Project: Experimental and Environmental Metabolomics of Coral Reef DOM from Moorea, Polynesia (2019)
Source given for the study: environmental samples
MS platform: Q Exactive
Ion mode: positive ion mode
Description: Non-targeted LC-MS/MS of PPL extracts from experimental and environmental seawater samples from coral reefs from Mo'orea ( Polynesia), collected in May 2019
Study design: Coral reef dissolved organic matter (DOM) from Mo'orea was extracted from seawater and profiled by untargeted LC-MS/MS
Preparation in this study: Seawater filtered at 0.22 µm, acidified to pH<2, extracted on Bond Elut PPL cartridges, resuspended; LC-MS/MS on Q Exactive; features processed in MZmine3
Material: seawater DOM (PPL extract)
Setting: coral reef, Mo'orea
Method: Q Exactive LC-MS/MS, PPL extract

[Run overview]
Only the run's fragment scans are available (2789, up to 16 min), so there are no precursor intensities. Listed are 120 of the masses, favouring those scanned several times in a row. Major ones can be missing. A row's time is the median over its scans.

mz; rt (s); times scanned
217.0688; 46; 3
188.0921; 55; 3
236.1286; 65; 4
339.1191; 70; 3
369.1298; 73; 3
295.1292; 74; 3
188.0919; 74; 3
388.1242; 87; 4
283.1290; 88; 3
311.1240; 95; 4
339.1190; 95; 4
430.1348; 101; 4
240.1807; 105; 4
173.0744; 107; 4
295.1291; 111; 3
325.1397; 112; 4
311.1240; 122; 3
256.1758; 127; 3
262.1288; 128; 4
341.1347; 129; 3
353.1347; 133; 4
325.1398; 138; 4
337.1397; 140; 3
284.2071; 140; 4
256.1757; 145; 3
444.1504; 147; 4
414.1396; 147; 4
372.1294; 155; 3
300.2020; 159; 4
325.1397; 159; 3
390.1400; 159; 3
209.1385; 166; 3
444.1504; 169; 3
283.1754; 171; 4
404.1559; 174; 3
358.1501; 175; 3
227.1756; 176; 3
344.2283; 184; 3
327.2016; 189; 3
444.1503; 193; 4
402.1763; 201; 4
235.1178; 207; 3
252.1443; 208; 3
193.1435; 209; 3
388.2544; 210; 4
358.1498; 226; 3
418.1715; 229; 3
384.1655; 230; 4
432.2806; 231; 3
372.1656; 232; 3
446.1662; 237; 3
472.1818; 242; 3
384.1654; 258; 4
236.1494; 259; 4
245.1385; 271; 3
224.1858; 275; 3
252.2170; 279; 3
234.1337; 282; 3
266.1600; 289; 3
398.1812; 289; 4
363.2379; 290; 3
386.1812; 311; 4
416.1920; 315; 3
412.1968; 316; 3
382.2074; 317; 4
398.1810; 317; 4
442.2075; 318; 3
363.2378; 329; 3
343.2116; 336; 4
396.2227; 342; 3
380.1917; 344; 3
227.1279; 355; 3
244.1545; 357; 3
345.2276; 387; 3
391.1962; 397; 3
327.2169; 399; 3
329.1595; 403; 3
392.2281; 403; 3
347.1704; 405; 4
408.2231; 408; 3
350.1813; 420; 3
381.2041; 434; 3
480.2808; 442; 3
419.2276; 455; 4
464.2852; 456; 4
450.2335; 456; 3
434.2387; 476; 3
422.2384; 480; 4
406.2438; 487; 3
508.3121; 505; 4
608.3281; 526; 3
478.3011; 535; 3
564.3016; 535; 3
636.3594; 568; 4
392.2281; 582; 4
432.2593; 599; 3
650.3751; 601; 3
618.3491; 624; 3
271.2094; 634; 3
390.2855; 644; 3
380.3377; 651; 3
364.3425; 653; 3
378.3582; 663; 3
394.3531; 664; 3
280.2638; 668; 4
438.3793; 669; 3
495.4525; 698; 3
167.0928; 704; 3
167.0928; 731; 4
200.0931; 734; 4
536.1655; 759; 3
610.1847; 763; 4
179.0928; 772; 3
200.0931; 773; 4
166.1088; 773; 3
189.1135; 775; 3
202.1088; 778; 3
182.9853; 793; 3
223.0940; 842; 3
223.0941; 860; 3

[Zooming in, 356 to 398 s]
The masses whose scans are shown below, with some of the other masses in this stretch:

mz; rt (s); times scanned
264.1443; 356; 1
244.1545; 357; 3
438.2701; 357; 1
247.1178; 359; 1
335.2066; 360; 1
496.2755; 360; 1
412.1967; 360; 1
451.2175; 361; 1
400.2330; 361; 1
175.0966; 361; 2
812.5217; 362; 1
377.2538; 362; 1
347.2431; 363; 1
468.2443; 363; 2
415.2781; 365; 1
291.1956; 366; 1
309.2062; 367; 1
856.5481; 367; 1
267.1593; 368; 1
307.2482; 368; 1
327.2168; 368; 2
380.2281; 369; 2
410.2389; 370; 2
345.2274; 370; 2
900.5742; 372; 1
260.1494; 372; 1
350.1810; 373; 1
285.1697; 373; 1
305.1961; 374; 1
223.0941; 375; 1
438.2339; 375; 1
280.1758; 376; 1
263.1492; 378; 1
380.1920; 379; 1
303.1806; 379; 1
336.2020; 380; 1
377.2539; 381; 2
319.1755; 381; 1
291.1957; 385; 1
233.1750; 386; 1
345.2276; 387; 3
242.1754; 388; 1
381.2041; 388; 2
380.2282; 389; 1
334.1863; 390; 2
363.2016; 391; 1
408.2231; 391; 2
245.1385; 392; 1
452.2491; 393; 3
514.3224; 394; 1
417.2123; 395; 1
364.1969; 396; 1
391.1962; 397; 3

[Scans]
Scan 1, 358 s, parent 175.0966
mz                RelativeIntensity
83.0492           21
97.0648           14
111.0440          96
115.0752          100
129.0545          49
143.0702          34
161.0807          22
Likely Dimethyl adipate, COC(=O)CCCCC(=O)OC (C8H14O4, [M+H]+).
Annotated peaks: 83.0492: C5H7O+ | 97.0648: C6H9O+ | 111.0440: C6H7O2+ | 115.0752: C6H11O2+ (*CCCCC(=O)OC) | 143.0702: C7H11O3+ | 161.0807: C7H13O4+
Candidates for C8H14O4 [M+H]+, with the chance of each: Dimethyl adipate, COC(=O)CCCCC(=O)OC 0.75 | something else 0.25

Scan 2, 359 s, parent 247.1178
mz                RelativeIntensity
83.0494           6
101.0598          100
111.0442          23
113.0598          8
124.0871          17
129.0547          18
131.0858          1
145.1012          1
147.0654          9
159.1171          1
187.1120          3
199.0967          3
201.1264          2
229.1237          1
Tentative composition C11H19O6+.
Annotated peaks: 83.0494: C5H7O+ | 101.0598: C5H9O2+ | 111.0442: C6H7O2+ | 113.0598: C6H9O2+

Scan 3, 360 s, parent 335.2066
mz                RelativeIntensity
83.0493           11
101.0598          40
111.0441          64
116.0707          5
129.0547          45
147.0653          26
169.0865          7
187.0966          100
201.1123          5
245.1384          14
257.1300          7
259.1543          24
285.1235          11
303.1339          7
Likely formula C16H30O7 ([M+H]+, ion C16H31O7+).
Annotated peaks: 83.0493: C5H7O+ | 101.0598: C5H9O2+ | 111.0441: C6H7O2+ | 169.0865: C9H13O3+ | 187.0966: C9H15O4+ | 201.1123: C10H17O4+ | 245.1384: C12H21O5+ | 259.1543: C13H23O5+
Candidates for C16H30O7 [M+H]+, with the chance of each: 6-(2,2-dibutoxyethylperoxy)-6-oxohexanoic acid, CCCCOC(COOC(=O)CCCCC(=O)O)OCCCC 0.13 | 6-(2-butoxy-1,1-diethoxyethoxy)-6-oxohexanoic acid, CCCCOCC(OCC)(OCC)OC(=O)CCCCC(=O)O 0.07 | 6-(2-butoxy-2,2-diethoxyethoxy)-6-oxohexanoic acid, CCCCOC(COC(=O)CCCCC(=O)O)(OCC)OCC 0.06 | something else 0.74

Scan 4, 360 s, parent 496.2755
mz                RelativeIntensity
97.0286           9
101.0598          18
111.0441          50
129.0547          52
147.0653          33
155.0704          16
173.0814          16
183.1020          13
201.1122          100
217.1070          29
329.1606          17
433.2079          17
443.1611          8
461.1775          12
Likely formula C22H38O11 ([M+NH4]+, ion C22H42NO11+). Class: Carboxylic acids and derivatives.
Annotated peaks: 97.0286: C5H5O2+ | 101.0598: C5H9O2+ | 111.0441: C6H7O2+ | 155.0704: C8H11O3+ | 173.0814: C8H13O4+ | 183.1020: C10H15O3+ | 201.1122: C10H17O4+ | 217.1070: C10H17O5+ | 433.2079: C20H33O10+

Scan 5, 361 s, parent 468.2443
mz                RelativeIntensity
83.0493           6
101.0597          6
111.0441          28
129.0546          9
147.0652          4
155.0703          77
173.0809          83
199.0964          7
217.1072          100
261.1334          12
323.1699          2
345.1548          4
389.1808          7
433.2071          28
Likely formula C20H34O11 ([M+NH4]+, ion C20H38NO11+).
Annotated peaks: 83.0493: C5H7O+ | 101.0597: C5H9O2+ | 111.0441: C6H7O2+ | 155.0703: C8H11O3+ | 173.0809: C8H13O4+ | 199.0964: C10H15O4+ | 217.1072: C10H17O5+ | 261.1334: C12H21O6+ | 389.1808: C18H29O9+ | 433.2071: C20H33O10+
Candidates for C20H34O11 [M+NH4]+, with the chance of each: O=C(O)CCCCC(=O)OCCOCCOCCOCCOC(=O)CCCCC(=O)O 0.07 | O=C(CCCCC(=O)OCCOCCOC(=O)CCCCC(=O)OCCO)OCCO (in silico) 0.05 | something else 0.88

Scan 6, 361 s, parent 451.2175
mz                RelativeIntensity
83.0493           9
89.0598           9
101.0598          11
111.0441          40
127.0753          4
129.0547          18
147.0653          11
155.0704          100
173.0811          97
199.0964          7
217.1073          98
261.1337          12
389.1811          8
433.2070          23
Appears at about the same time as scan 5, and the two masses fit one molecule, C20H34O11, as [M+NH4]+ there and [M+H]+ here. So this ion is probably C20H35O11+.
Annotated peaks: 83.0493: C5H7O+ | 89.0598: C4H9O2+ | 101.0598: C5H9O2+ | 111.0441: C6H7O2+ | 127.0753: C7H11O2+ | 155.0704: C8H11O3+ | 173.0811: C8H13O4+ | 199.0964: C10H15O4+ | 217.1073: C10H17O5+ | 261.1337: C12H21O6+ | 389.1811: C18H29O9+ | 433.2070: C20H33O10+
Candidates for C20H34O11 [M+H]+, with the chance of each: O=C(O)CCCCC(=O)OCCOCCOC(=O)CCCCC(=O)OCCOCCO (in silico) 0.08 | O=C(CCCCC(=O)OCCOCCOC(=O)CCCCC(=O)OCCO)OCCO (in silico) 0.06 | something else 0.86

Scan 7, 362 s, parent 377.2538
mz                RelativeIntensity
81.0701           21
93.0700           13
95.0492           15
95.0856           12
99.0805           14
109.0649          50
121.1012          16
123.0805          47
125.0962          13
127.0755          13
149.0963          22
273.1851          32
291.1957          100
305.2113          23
Likely formula C19H36O7 ([M+H]+, ion C19H37O7+). Class: Fatty Acyls.
Annotated peaks: 81.0701: C6H9+ | 93.0700: C7H9+ | 95.0492: C6H7O+ | 95.0856: C7H11+ | 99.0805: C6H11O+ | 109.0649: C7H9O+ | 121.1012: C9H13+ | 123.0805: C8H11O+ | 125.0962: C8H13O+ | 127.0755: C7H11O2+ | 149.0963: C10H13O+ | 273.1851: C18H25O2+ | 291.1957: C18H27O3+ | 305.2113: C19H29O3+

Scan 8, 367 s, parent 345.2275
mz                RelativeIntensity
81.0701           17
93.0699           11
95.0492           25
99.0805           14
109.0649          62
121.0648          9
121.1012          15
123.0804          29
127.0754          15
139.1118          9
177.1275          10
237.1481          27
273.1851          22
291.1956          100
[M+H]+ of C18H32O6; a weak lead is delta14-9-PhytoF, CCC(O)C=CC(O)C1CC(O)C(CCCCCCCC(=O)O)O1 or something close to it.
Annotated peaks: 81.0701: C6H9+ | 93.0699: C7H9+ | 95.0492: C6H7O+ | 99.0805: C6H11O+ | 109.0649: C7H9O+ | 121.0648: C8H9O+ | 121.1012: C9H13+ | 123.0804: C8H11O+ | 127.0754: C7H11O2+ | 139.1118: C9H15O+ | 177.1275: C12H17O+ | 273.1851: C18H25O2+ | 291.1956: C18H27O3+
Candidates for C18H32O6 [M+H]+, with the chance of each: delta14-9-PhytoF, CCC(O)C=CC(O)C1CC(O)C(CCCCCCCC(=O)O)O1 0.08 | FA 18:2+4O, CCC(O)C1CC(O)C(C=CC(O)CCCCCCCC(=O)O)O1 0.05 | delta14-10-PhytoF, CCC(O)C=CC1OC(C(O)CCCCCCCC(=O)O)CC1O 0.04 | something else 0.83

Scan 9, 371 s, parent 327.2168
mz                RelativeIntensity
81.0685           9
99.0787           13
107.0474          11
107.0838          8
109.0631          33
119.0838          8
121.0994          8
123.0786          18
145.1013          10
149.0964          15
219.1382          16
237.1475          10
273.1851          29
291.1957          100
Appears at about the same time as scan 8, and together they fit one molecule, C18H32O6, as [M+H]+ there and [M+H-H2O]+ here. The ion is then C18H31O5+.
Annotated peaks: 145.1013: C11H13+ | 149.0964: C10H13O+ | 273.1851: C18H25O2+ | 291.1957: C18H27O3+

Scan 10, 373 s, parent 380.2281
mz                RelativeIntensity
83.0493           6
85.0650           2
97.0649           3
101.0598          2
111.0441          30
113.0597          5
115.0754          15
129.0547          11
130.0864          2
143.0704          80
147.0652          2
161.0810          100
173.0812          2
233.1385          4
Likely formula C17H30O8 ([M+NH4]+, ion C17H34NO8+).
Annotated peaks: 83.0493: C5H7O+ | 111.0441: C6H7O2+ | 113.0597: C6H9O2+ | 115.0754: C6H11O2+ | 143.0704: C7H11O3+ | 161.0810: C7H13O4+ | 233.1385: C11H21O5+

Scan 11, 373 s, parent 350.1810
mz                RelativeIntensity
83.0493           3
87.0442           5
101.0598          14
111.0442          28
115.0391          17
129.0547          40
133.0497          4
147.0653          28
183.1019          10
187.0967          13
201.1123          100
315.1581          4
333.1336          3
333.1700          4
Likely formula C15H24O8 ([M+NH4]+, ion C15H28NO8+).
Annotated peaks: 87.0442: C4H7O2+ | 101.0598: C5H9O2+ | 111.0442: C6H7O2+ | 115.0391: C5H7O3+ | 133.0497: C5H9O4+ | 183.1019: C10H15O3+ | 187.0967: C9H15O4+ | 201.1123: C10H17O4+

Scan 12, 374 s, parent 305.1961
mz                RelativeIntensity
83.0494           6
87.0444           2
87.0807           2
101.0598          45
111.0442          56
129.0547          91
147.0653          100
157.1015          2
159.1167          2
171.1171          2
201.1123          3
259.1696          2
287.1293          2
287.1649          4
Likely formula C15H28O6 ([M+H]+, ion C15H29O6+).
Annotated peaks: 83.0494: C5H7O+ | 101.0598: C5H9O2+ | 111.0442: C6H7O2+

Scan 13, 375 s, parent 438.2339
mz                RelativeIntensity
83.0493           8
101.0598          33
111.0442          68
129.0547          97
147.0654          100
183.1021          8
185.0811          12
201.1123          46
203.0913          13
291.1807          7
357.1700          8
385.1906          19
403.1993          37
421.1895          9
Likely formula C19H32O10 ([M+NH4]+, ion C19H36NO10+).
Annotated peaks: 83.0493: C5H7O+ | 101.0598: C5H9O2+ | 111.0442: C6H7O2+ | 183.1021: C10H15O3+ | 185.0811: C9H13O4+ | 201.1123: C10H17O4+ | 203.0913: C9H15O5+ | 291.1807: C14H27O6+

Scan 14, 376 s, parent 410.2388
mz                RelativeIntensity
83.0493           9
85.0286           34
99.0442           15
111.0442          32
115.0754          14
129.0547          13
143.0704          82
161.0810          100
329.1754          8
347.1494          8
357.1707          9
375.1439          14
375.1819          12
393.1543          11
Likely formula C18H32O9 ([M+NH4]+, ion C18H36NO9+).
Annotated peaks: 83.0493: C5H7O+ | 85.0286: C4H5O2+ | 99.0442: C5H7O2+ | 111.0442: C6H7O2+ | 115.0754: C6H11O2+ | 143.0704: C7H11O3+ | 161.0810: C7H13O4+

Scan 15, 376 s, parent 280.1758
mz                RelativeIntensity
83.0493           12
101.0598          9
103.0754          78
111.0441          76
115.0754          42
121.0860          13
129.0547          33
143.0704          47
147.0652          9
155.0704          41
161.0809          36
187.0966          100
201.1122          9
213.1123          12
Likely formula C12H22O6 ([M+NH4]+, ion C12H26NO6+).
Annotated peaks: 83.0493: C5H7O+ | 101.0598: C5H9O2+ | 103.0754: C5H11O2+ | 111.0441: C6H7O2+ | 115.0754: C6H11O2+ | 121.0860: C5H13O3+ | 143.0704: C7H11O3+ | 161.0809: C7H13O4+ | 187.0966: C9H15O4+ | 201.1122: C10H17O4+ | 213.1123: C11H17O4+

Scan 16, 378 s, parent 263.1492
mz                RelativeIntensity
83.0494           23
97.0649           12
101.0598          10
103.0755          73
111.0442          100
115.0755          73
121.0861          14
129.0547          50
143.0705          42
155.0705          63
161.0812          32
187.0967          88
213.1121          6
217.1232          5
Comes out with scan 15, and together they fit one molecule, C12H22O6, as [M+NH4]+ there and [M+H]+ here. That would make the ion C12H23O6+.
Annotated peaks: 83.0494: C5H7O+ | 97.0649: C6H9O+ | 101.0598: C5H9O2+ | 103.0755: C5H11O2+ | 111.0442: C6H7O2+ | 115.0755: C6H11O2+ | 121.0861: C5H13O3+ | 143.0705: C7H11O3+ | 161.0812: C7H13O4+ | 187.0967: C9H15O4+ | 213.1121: C11H17O4+
Candidates for C12H22O6 [M+H]+, with the chance of each: COCCOCCOC(=O)CCCCCC(=O)O (in silico) 0.21 | bis(2-methoxyethyl) hexanedioate, COCCOC(=O)CCCCC(=O)OCCOC 0.03 | something else 0.76

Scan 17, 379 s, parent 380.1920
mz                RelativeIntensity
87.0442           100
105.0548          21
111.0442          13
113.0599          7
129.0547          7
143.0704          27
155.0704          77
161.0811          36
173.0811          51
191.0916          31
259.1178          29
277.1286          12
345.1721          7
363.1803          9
Likely formula C16H26O9 ([M+NH4]+, ion C16H30NO9+). Class: Carboxylic acids and derivatives.
Annotated peaks: 87.0442: C4H7O2+ | 105.0548: C4H9O3+ | 111.0442: C6H7O2+ | 113.0599: C6H9O2+ | 143.0704: C7H11O3+ | 155.0704: C8H11O3+ | 161.0811: C7H13O4+ | 173.0811: C8H13O4+ | 191.0916: C8H15O5+ | 259.1178: C12H19O6+ | 277.1286: C12H21O7+
Candidates for C16H26O9 [M+NH4]+, with the chance of each: CC(O)CC(=O)OC(C)CC(=O)OC(C)CC(=O)OC(C)CC(=O)O 0.33 | something else 0.67

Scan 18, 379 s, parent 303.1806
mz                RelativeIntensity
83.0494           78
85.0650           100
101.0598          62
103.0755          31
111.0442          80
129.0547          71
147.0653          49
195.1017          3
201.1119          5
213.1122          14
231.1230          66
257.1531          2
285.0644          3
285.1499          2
Likely formula C15H26O6 ([M+H]+, ion C15H27O6+).
Annotated peaks: 83.0494: C5H7O+ | 85.0650: C5H9O+ | 101.0598: C5H9O2+ | 103.0755: C5H11O2+ | 111.0442: C6H7O2+ | 201.1119: C10H17O4+ | 213.1122: C11H17O4+ | 231.1230: C11H19O5+

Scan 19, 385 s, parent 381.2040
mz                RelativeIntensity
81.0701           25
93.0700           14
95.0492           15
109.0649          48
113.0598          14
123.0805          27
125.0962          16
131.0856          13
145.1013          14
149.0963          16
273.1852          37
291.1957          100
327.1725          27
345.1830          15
Mass differences fit 2 H2O to 345.1830, 3 H2O to 327.1725. Small ions: 149.0963 C10H13O+, 145.1013 C11H13+, 131.0856 C10H11+, 125.0962 C8H13O+, 123.0805 C8H11O+, 113.0598 C6H9O2+, 109.0649 C7H9O+, 95.0492 C6H7O+, 93.0700 C7H9+, 81.0701 C6H9+. Formula candidates: C22H30NaO4+, score 0.12.

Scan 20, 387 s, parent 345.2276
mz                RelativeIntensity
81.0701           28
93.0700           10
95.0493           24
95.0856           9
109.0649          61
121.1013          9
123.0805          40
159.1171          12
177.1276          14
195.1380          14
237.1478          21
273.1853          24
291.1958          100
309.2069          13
[M+H]+ of C18H32O6; a weak lead is delta14-9-PhytoF, CCC(O)C=CC(O)C1CC(O)C(CCCCCCCC(=O)O)O1 or something close to it.
Annotated peaks: 81.0701: C6H9+ | 93.0700: C7H9+ | 95.0493: C6H7O+ | 95.0856: C7H11+ | 109.0649: C7H9O+ | 121.1013: C9H13+ | 123.0805: C8H11O+ | 159.1171: C12H15+ | 177.1276: C12H17O+ | 195.1380: C12H19O2+ | 273.1853: C18H25O2+ | 291.1958: C18H27O3+ | 309.2069: C18H29O4+
Candidates for C18H32O6 [M+H]+, with the chance of each: delta14-9-PhytoF, CCC(O)C=CC(O)C1CC(O)C(CCCCCCCC(=O)O)O1 0.08 | FA 18:2+4O, CCC(O)C1CC(O)C(C=CC(O)CCCCCCCC(=O)O)O1 0.05 | delta14-10-PhytoF, CCC(O)C=CC1OC(C(O)CCCCCCCC(=O)O)CC1O 0.04 | something else 0.83

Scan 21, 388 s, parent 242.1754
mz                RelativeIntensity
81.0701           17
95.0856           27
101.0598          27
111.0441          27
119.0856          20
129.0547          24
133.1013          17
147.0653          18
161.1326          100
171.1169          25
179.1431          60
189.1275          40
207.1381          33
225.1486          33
The ion is C13H24NO3+.
Annotated peaks: 81.0701: C6H9+ | 95.0856: C7H11+ | 101.0598: C5H9O2+ | 111.0441: C6H7O2+ | 119.0856: C9H11+ | 133.1013: C10H13+ | 161.1326: C12H17+ | 171.1169: C13H15+ | 179.1431: C12H19O+ | 189.1275: C13H17O+ | 207.1381: C13H19O2+ | 225.1486: C13H21O3+

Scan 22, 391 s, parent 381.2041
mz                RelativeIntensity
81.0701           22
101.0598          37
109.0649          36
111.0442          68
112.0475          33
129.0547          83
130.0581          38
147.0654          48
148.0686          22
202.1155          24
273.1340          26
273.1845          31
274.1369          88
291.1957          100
Tentative composition C19H34KO5+. This ion alone may not settle the call.
Annotated peaks: 81.0701: C6H9+ | 101.0598: C5H9O2+ | 109.0649: C7H9O+ | 111.0442: C6H7O2+ | 273.1845: C18H25O2+ | 291.1957: C18H27O3+

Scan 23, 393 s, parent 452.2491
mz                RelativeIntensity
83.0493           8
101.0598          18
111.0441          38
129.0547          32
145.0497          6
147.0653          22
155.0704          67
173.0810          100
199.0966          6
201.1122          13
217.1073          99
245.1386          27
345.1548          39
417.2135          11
Likely formula C20H34O10 ([M+NH4]+, ion C20H38NO10+).
Annotated peaks: 83.0493: C5H7O+ | 101.0598: C5H9O2+ | 111.0441: C6H7O2+ | 145.0497: C6H9O4+ | 155.0704: C8H11O3+ | 173.0810: C8H13O4+ | 199.0966: C10H15O4+ | 201.1122: C10H17O4+ | 217.1073: C10H17O5+ | 245.1386: C12H21O5+ | 417.2135: C20H33O9+

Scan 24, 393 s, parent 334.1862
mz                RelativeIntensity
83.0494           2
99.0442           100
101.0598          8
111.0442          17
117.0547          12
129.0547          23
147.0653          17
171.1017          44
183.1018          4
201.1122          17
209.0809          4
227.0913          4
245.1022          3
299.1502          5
Likely formula C15H24O7 ([M+NH4]+, ion C15H28NO7+).
Annotated peaks: 99.0442: C5H7O2+ | 101.0598: C5H9O2+ | 111.0442: C6H7O2+ | 117.0547: C5H9O3+ | 171.1017: C9H15O3+ | 201.1122: C10H17O4+ | 299.1502: C15H23O6+

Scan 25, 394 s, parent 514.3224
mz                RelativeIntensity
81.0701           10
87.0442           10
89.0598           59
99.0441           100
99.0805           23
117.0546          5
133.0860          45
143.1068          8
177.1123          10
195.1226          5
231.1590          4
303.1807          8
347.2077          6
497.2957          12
Likely formula C23H44O11 ([M+NH4]+, ion C23H48NO11+).
Annotated peaks: 81.0701: C6H9+ | 87.0442: C4H7O2+ | 89.0598: C4H9O2+ | 99.0441: C5H7O2+ | 99.0805: C6H11O+ | 117.0546: C5H9O3+ | 133.0860: C6H13O3+ | 143.1068: C8H15O2+ | 177.1123: C8H17O4+ | 195.1226: C8H19O5+ | 497.2957: C23H45O11+

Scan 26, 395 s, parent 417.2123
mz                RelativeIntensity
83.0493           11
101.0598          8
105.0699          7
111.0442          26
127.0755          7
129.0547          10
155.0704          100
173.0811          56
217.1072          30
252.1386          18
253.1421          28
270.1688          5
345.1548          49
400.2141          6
Appears at about the same time as scan 23, and together they fit one molecule, C20H34O10, as [M+NH4]+ there and [M+H-H2O]+ here. So this ion is probably C20H33O9+.
Annotated peaks: 83.0493: C5H7O+ | 101.0598: C5H9O2+ | 105.0699: C8H9+ | 111.0442: C6H7O2+ | 127.0755: C7H11O2+ | 155.0704: C8H11O3+ | 173.0811: C8H13O4+ | 217.1072: C10H17O5+ | 345.1548: C16H25O8+
Candidates for C20H32O9 [M+H]+, with the chance of each: O=C1CCCCC(=O)OCCOCCOC(=O)CCCCC(=O)OCCCCO1 (in silico) 0.12 | CC1CCOC(=O)CCCCC(=O)OCCOCCOC(=O)CCCCC(=O)O1 (in silico) 0.03 | something else 0.85

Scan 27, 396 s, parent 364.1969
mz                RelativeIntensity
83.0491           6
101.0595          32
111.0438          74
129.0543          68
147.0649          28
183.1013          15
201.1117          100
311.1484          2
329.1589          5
[M+NH4]+ of C16H26O8; a weak lead is 6-[4-(5-carboxypentanoyloxy)butoxy]-6-oxohexanoic acid, O=C(O)CCCCC(=O)OCCCCOC(=O)CCCCC(=O)O or something close to it. Class: Carboxylic acids and derivatives.
Annotated peaks: 83.0491: C5H7O+ | 101.0595: C5H9O2+ | 111.0438: C6H7O2+ | 183.1013: C10H15O3+ | 201.1117: C10H17O4+ | 329.1589: C16H25O7+
Candidates for C16H26O8 [M+NH4]+, with the chance of each: 6-[4-(5-carboxypentanoyloxy)butoxy]-6-oxohexanoic acid, O=C(O)CCCCC(=O)OCCCCOC(=O)CCCCC(=O)O 0.41 | 6-[3-(5-carboxypentanoyloxy)butoxy]-6-oxohexanoic acid, CC(CCOC(=O)CCCCC(=O)O)OC(=O)CCCCC(=O)O 0.15 | something else 0.44

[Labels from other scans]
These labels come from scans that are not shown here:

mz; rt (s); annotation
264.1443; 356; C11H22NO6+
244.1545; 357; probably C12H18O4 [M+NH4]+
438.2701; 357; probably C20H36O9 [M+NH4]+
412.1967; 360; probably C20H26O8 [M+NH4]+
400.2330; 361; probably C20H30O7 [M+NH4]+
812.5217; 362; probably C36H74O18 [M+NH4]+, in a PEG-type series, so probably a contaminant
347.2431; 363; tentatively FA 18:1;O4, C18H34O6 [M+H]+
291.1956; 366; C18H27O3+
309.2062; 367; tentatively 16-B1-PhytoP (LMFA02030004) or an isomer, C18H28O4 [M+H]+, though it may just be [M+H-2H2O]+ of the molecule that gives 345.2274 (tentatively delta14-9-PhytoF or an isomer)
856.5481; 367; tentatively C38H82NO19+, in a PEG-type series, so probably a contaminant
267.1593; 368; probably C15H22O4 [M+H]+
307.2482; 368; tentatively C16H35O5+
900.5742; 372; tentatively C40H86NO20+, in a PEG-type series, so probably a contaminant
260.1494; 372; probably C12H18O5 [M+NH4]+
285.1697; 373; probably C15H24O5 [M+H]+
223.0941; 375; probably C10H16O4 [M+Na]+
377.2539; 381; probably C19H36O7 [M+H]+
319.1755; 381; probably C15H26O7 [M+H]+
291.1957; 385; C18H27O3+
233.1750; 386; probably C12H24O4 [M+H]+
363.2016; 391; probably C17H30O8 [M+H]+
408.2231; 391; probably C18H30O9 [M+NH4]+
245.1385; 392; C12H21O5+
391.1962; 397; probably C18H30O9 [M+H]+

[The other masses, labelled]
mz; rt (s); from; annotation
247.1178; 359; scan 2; tentatively C11H19O6+
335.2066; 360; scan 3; probably C16H30O7 [M+H]+
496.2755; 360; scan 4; probably C22H38O11 [M+NH4]+
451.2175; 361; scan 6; probably C20H34O11 [M+H]+
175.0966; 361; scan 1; likely Dimethyl adipate, C8H14O4 [M+H]+, usually a lab contaminant
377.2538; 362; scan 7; probably C19H36O7 [M+H]+
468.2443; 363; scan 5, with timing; probably [M+NH4]+ of the molecule that gives 451.2175 (C20H34O11)
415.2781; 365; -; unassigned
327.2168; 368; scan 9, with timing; probably [M+H-H2O]+ of the molecule that gives 345.2274 (tentatively delta14-9-PhytoF or an isomer)
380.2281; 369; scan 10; probably C17H30O8 [M+NH4]+
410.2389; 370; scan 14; probably C18H32O9 [M+NH4]+
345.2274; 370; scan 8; tentatively delta14-9-PhytoF or an isomer, C18H32O6 [M+H]+
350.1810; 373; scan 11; probably C15H24O8 [M+NH4]+
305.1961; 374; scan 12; probably C15H28O6 [M+H]+
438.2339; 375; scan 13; probably C19H32O10 [M+NH4]+
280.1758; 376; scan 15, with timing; probably [M+NH4]+ of the molecule that gives 263.1492 (C12H22O6)
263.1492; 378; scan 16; probably C12H22O6 [M+H]+
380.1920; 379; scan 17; probably C16H26O9 [M+NH4]+
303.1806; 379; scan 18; probably C15H26O6 [M+H]+
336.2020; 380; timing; probably [M+NH4]+ of the molecule that gives 319.1755 (C15H26O7)
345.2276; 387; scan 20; tentatively delta14-9-PhytoF or an isomer, C18H32O6 [M+H]+
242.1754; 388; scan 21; C13H24NO3+
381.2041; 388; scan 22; tentatively C19H34KO5+
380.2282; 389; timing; probably [M+NH4]+ of the molecule that gives 363.2016 (C17H30O8)
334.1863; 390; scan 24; probably C15H24O7 [M+NH4]+
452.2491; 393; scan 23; probably C20H34O10 [M+NH4]+
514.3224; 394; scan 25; probably C23H44O11 [M+NH4]+, in a PEG-type series, so probably a contaminant
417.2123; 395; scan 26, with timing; probably [M+H-H2O]+ of the molecule that gives 452.2491 (C20H34O10)
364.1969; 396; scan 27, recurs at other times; tentatively 6-[4-(5-carboxypentanoyloxy)butoxy]-6-oxohexanoic acid or an isomer, C16H26O8 [M+NH4]+, usually a lab contaminant (perhaps background, or a peak's tail)

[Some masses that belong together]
- At 361 s, 2 masses probably come from one molecule, C20H34O11: 451.2175 [M+H]+ and 468.2443 [M+NH4]+.
- At 370 s, 2 masses probably come from one molecule, tentatively delta14-9-PhytoF or an isomer (C18H32O6): 345.2274 [M+H]+ and 327.2168 [M+H-H2O]+.
- At 378 s, 2 masses probably come from one molecule, C12H22O6: 263.1492 [M+H]+ and 280.1758 [M+NH4]+.
- At 381 s, 2 masses probably come from one molecule, C15H26O7: 319.1755 [M+H]+ and 336.2020 [M+NH4]+.
- At 391 s, 2 masses probably come from one molecule, C17H30O8: 363.2016 [M+H]+ and 380.2282 [M+NH4]+.
- At 393 s, 2 masses probably come from one molecule, C20H34O10: 452.2491 [M+NH4]+ and 417.2123 [M+H-H2O]+.